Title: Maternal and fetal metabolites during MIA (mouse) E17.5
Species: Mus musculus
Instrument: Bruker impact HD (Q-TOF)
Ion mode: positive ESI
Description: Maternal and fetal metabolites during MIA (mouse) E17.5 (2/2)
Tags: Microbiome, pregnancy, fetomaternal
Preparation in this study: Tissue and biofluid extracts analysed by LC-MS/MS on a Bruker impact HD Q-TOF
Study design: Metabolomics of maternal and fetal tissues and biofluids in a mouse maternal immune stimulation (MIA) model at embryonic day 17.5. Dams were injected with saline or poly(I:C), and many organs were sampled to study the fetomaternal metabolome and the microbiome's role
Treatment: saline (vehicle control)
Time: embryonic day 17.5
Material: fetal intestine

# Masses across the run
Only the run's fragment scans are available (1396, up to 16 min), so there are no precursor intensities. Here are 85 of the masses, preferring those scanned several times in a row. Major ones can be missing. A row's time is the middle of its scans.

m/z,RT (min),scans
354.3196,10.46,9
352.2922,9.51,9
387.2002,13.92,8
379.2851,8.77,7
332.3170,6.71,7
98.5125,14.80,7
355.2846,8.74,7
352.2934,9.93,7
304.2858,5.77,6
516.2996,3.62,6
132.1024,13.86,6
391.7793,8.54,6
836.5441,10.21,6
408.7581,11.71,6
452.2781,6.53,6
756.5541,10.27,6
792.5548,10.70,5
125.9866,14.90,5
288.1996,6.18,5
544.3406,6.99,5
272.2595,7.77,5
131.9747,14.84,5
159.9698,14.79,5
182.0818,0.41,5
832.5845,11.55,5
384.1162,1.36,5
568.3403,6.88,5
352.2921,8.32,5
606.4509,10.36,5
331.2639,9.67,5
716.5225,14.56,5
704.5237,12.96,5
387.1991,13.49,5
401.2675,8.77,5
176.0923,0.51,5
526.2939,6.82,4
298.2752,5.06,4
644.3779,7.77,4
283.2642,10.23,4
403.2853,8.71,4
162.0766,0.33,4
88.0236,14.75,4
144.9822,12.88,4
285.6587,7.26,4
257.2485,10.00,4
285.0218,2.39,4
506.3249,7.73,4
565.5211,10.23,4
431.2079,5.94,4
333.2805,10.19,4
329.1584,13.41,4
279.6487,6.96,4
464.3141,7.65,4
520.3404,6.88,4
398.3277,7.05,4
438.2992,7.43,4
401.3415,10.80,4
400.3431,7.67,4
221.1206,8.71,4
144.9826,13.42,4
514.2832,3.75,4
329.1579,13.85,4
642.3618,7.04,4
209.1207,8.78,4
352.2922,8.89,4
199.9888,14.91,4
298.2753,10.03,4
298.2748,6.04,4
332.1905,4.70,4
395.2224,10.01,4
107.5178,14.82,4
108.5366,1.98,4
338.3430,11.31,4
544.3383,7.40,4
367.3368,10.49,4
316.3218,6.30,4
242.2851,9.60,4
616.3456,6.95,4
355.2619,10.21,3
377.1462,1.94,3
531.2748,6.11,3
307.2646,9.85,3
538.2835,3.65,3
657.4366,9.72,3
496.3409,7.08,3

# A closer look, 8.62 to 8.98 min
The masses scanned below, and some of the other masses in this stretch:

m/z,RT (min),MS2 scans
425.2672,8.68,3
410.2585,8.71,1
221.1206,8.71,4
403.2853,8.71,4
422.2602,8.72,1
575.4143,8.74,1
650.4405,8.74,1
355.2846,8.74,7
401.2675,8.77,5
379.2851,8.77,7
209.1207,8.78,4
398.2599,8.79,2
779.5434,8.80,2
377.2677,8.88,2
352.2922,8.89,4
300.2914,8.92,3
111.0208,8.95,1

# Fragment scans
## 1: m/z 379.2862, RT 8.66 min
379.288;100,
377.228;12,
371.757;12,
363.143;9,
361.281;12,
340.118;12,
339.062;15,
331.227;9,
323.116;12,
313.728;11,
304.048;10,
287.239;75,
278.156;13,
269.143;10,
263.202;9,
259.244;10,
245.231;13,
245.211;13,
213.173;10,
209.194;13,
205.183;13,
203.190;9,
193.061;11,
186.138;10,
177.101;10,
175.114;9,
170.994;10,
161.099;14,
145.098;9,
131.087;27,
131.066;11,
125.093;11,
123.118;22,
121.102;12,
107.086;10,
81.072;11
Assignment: By mass alone: 121.102 C9H13+, 107.086 C8H11+. No formula scored well. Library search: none.

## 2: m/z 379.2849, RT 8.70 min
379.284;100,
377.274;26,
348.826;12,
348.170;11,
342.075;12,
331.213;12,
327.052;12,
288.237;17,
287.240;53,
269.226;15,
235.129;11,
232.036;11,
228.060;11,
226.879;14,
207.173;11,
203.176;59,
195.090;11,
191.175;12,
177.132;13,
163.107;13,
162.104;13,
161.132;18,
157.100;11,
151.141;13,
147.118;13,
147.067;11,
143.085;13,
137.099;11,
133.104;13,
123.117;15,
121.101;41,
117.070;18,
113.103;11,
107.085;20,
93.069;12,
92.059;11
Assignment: Ion formula probably C23H39O4+. Some main peaks are unassigned, so the spectrum may be mixed.

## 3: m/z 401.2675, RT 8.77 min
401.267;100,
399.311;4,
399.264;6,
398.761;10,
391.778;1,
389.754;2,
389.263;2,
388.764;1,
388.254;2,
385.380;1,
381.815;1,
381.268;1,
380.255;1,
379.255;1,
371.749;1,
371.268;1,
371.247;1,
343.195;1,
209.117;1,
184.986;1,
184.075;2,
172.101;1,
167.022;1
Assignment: Ion formula probably C23H38NaO4+. Another ion of the same compound would help confirm this.

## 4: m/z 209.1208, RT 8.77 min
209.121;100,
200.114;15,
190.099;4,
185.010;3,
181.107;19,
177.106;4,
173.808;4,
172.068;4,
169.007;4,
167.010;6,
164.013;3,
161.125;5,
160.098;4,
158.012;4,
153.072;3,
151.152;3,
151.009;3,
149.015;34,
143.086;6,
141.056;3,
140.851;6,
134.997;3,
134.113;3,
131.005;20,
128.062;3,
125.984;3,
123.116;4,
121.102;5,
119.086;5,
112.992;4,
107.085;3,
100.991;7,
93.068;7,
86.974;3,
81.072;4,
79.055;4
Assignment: By mass alone: 143.086 C11H11+. No formula scored well. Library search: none.

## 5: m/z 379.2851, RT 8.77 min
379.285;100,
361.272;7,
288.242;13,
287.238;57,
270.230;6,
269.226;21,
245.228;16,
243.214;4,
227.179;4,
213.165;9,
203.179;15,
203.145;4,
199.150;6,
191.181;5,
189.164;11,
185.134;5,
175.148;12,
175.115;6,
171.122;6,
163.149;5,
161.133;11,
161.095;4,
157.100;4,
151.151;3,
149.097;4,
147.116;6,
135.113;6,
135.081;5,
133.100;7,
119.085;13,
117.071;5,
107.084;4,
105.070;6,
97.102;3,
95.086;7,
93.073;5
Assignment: Ion C23H39O4+, likely [M+H]+ of C23H38O4; structure open. Estimated probability 0.95.
Assigned peaks: 95.086 = C7H11+; 97.102 = C7H13+; 105.070 = C8H9+; 117.071 = C9H9+; 119.085 = C9H11+; 135.081 = C9H11O+; 149.097 = C10H13O+; 161.133 = C12H17+; 163.149 = C12H19+; 175.148 = C13H19+; 185.134 = C14H17+; 189.164 = C14H21+ loss of C9H18O4; 203.145 = C14H19O+ loss of C9H20O3; 203.179 = C15H23+ loss of C8H16O4; 269.226 = C20H29+; 287.238 = C20H31O+ loss of C3H8O3; 379.285 = precursor

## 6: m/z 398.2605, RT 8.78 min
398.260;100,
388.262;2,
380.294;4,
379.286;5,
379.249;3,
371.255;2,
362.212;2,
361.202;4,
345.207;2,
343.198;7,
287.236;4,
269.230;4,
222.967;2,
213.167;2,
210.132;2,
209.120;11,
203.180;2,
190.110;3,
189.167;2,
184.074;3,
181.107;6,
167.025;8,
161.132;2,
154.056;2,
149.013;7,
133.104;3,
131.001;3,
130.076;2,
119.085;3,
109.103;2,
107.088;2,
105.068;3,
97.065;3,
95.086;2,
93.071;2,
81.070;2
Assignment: By mass alone: 161.132 C12H17+, 119.085 C9H11+, 95.086 C7H11+, 93.071 C7H9+, 81.070 C6H9+. No formula scored well. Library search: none.

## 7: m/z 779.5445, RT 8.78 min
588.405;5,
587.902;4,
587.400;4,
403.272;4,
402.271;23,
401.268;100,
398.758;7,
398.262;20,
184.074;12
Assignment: Comes out with scan 5, and the two masses fit one molecule, C23H38O4, as [M+H]+ there and [2M+Na]+ here. Tentatively the lipid MG 20:4 (C23H38O4, [2M+Na]+). Another ion of the same compound would help confirm this. Estimated probability 0.81.
Assigned peaks: 398.262 = C29H34O+•

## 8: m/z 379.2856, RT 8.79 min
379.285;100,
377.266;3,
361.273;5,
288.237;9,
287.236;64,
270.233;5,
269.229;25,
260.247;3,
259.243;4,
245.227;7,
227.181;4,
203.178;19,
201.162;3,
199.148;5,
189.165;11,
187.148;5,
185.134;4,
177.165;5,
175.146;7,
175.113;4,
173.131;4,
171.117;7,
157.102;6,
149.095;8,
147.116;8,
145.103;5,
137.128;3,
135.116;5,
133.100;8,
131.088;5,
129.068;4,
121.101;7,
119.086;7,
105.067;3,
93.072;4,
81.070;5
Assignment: Elutes with scan 7, and the two masses fit one molecule, C23H38O4, as [2M+Na]+ there and [M+H]+ here. Tentatively the lipid MG 20:4 (C23H38O4, [M+H]+). This scan alone may not settle the call. Estimated probability 0.54.
Assigned peaks: 81.070 = C6H9+; 119.086 = C9H11+; 121.101 = C9H13+; 149.095 = C10H13O+; 157.102 = C12H13+; 171.117 = C13H15+; 175.113 = C12H15O+; 185.134 = C14H17+; 187.148 = C14H19+ loss of C9H20O4; 189.165 = C14H21+ loss of C9H18O4; 199.148 = C15H19+; 245.227 = C18H29+ loss of C5H10O4; 259.243 = C19H31+ loss of C4H8O4; 287.236 = C20H31O+ loss of C3H8O3; 361.273 = C23H37O3+ loss of H2O; 379.285 = precursor

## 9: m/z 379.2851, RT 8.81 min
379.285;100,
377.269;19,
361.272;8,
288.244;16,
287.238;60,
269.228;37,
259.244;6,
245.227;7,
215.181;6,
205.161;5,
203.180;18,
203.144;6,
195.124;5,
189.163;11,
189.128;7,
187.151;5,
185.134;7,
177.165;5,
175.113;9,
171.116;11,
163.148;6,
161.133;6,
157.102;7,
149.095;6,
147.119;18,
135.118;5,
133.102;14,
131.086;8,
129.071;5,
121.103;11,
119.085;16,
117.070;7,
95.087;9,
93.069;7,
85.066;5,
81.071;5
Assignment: Comes out with scan 7, and the two masses fit one molecule, C23H38O4, as [2M+Na]+ there and [M+H]+ here. That would make the ion C23H39O4+.
Assigned peaks: 85.066 = C5H9O+; 93.069 = C7H9+; 95.087 = C7H11+; 117.070 = C9H9+; 119.085 = C9H11+; 129.071 = C10H9+; 131.086 = C10H11+; 133.102 = C10H13+; 135.118 = C10H15+; 157.102 = C12H13+; 161.133 = C12H17+; 163.148 = C12H19+; 171.116 = C13H15+; 175.113 = C12H15O+; 189.128 = C13H17O+ loss of C10H22O3; 203.144 = C14H19O+ loss of C9H20O3; 203.180 = C15H23+ loss of C8H16O4; 215.181 = C16H23+ loss of C7H16O4; 245.227 = C18H29+ loss of C5H10O4; 259.244 = C19H31+ loss of C4H8O4; 269.228 = C20H29+; 287.238 = C20H31O+ loss of C3H8O3; 379.285 = precursor

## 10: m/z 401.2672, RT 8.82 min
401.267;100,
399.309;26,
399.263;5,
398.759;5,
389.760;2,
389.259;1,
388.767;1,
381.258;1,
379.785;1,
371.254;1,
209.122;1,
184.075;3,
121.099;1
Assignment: Appears at about the same time as scan 7, and the two masses fit one molecule, C23H38O4, as [2M+Na]+ there and [M+Na]+ here. The ion is then C23H38NaO4+.

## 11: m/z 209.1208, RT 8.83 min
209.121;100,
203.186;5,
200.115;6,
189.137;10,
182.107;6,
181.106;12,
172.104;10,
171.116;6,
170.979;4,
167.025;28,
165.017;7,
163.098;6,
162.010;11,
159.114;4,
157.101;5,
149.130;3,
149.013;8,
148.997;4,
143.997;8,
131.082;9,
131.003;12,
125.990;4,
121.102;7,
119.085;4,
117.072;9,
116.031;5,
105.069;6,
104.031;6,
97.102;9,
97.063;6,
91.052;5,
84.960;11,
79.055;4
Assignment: No formula scored well. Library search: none.

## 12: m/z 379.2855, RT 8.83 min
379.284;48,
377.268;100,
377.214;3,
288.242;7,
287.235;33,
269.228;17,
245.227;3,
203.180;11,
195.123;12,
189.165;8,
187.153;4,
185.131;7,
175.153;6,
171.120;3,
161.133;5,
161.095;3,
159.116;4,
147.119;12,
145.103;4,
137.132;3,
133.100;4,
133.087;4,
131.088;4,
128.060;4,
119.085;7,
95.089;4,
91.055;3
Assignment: Comes out with scan 7, and together they fit one molecule, C23H38O4, as [2M+Na]+ there and [M+H]+ here. So this ion is probably C23H39O4+.

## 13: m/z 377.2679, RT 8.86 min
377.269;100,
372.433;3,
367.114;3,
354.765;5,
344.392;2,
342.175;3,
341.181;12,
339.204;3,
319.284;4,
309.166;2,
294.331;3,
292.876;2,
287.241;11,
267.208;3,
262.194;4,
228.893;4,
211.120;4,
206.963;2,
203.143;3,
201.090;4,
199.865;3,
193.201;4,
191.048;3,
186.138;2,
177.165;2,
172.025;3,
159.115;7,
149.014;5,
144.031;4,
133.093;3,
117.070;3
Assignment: Ion formula probably C23H37O4+. This scan alone may not settle the call.

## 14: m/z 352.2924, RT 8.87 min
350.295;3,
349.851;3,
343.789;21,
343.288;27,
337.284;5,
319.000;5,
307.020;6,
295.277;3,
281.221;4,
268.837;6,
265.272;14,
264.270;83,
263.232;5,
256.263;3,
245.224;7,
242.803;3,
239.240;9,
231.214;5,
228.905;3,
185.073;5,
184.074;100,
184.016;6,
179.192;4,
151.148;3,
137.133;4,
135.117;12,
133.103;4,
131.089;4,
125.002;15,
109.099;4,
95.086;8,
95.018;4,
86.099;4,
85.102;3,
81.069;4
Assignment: By mass alone: 135.117 C10H15+, 95.086 C7H11+. No formula scored well. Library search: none.

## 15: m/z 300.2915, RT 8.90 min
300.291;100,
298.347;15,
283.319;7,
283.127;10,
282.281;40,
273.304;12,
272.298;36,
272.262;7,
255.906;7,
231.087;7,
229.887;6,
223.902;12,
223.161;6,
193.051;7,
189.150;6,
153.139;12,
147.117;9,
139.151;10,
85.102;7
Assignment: The ion is C18H38NO2+. This scan alone may not settle the call.

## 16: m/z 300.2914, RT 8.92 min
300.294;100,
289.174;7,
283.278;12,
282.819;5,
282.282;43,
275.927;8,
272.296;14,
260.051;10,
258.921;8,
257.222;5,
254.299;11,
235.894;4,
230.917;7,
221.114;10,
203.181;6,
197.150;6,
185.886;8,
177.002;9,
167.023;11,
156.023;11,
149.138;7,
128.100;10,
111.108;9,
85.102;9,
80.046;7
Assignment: Neutral losses: H2O to 282.282, CO to 272.296. By mass alone: 85.102 C6H13+. No formula scored well. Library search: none.

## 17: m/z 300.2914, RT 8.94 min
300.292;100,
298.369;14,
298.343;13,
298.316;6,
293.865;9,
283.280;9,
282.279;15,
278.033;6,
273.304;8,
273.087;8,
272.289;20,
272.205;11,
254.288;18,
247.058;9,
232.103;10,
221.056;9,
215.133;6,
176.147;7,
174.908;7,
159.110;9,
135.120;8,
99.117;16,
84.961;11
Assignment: The ion is C18H38NO2+. This scan alone may not settle the call.

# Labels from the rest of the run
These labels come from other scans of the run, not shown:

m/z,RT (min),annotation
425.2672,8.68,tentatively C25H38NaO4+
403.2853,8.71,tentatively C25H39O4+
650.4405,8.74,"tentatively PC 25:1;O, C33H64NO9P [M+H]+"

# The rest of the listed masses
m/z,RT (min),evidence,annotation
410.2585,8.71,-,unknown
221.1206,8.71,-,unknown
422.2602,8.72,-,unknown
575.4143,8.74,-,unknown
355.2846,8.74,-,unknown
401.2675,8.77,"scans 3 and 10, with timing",probably [M+Na]+ of the molecule that gives 379.2851 (tentatively MG 20:4)
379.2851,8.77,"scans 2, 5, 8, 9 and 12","tentatively MG 20:4, C23H38O4 [M+H]+"
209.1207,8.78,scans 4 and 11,unknown
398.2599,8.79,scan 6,unknown
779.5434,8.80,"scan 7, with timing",probably [2M+Na]+ of the molecule that gives 379.2851 (tentatively MG 20:4)
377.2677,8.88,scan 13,tentatively C23H37O4+
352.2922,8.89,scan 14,unknown
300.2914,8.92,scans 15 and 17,probably C18H38NO2+
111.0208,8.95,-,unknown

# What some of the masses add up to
- At 8.77 min, 3 masses probably come from one molecule, tentatively MG 20:4 (C23H38O4): 379.2851 [M+H]+, 401.2675 [M+Na]+ and 779.5434 [2M+Na]+.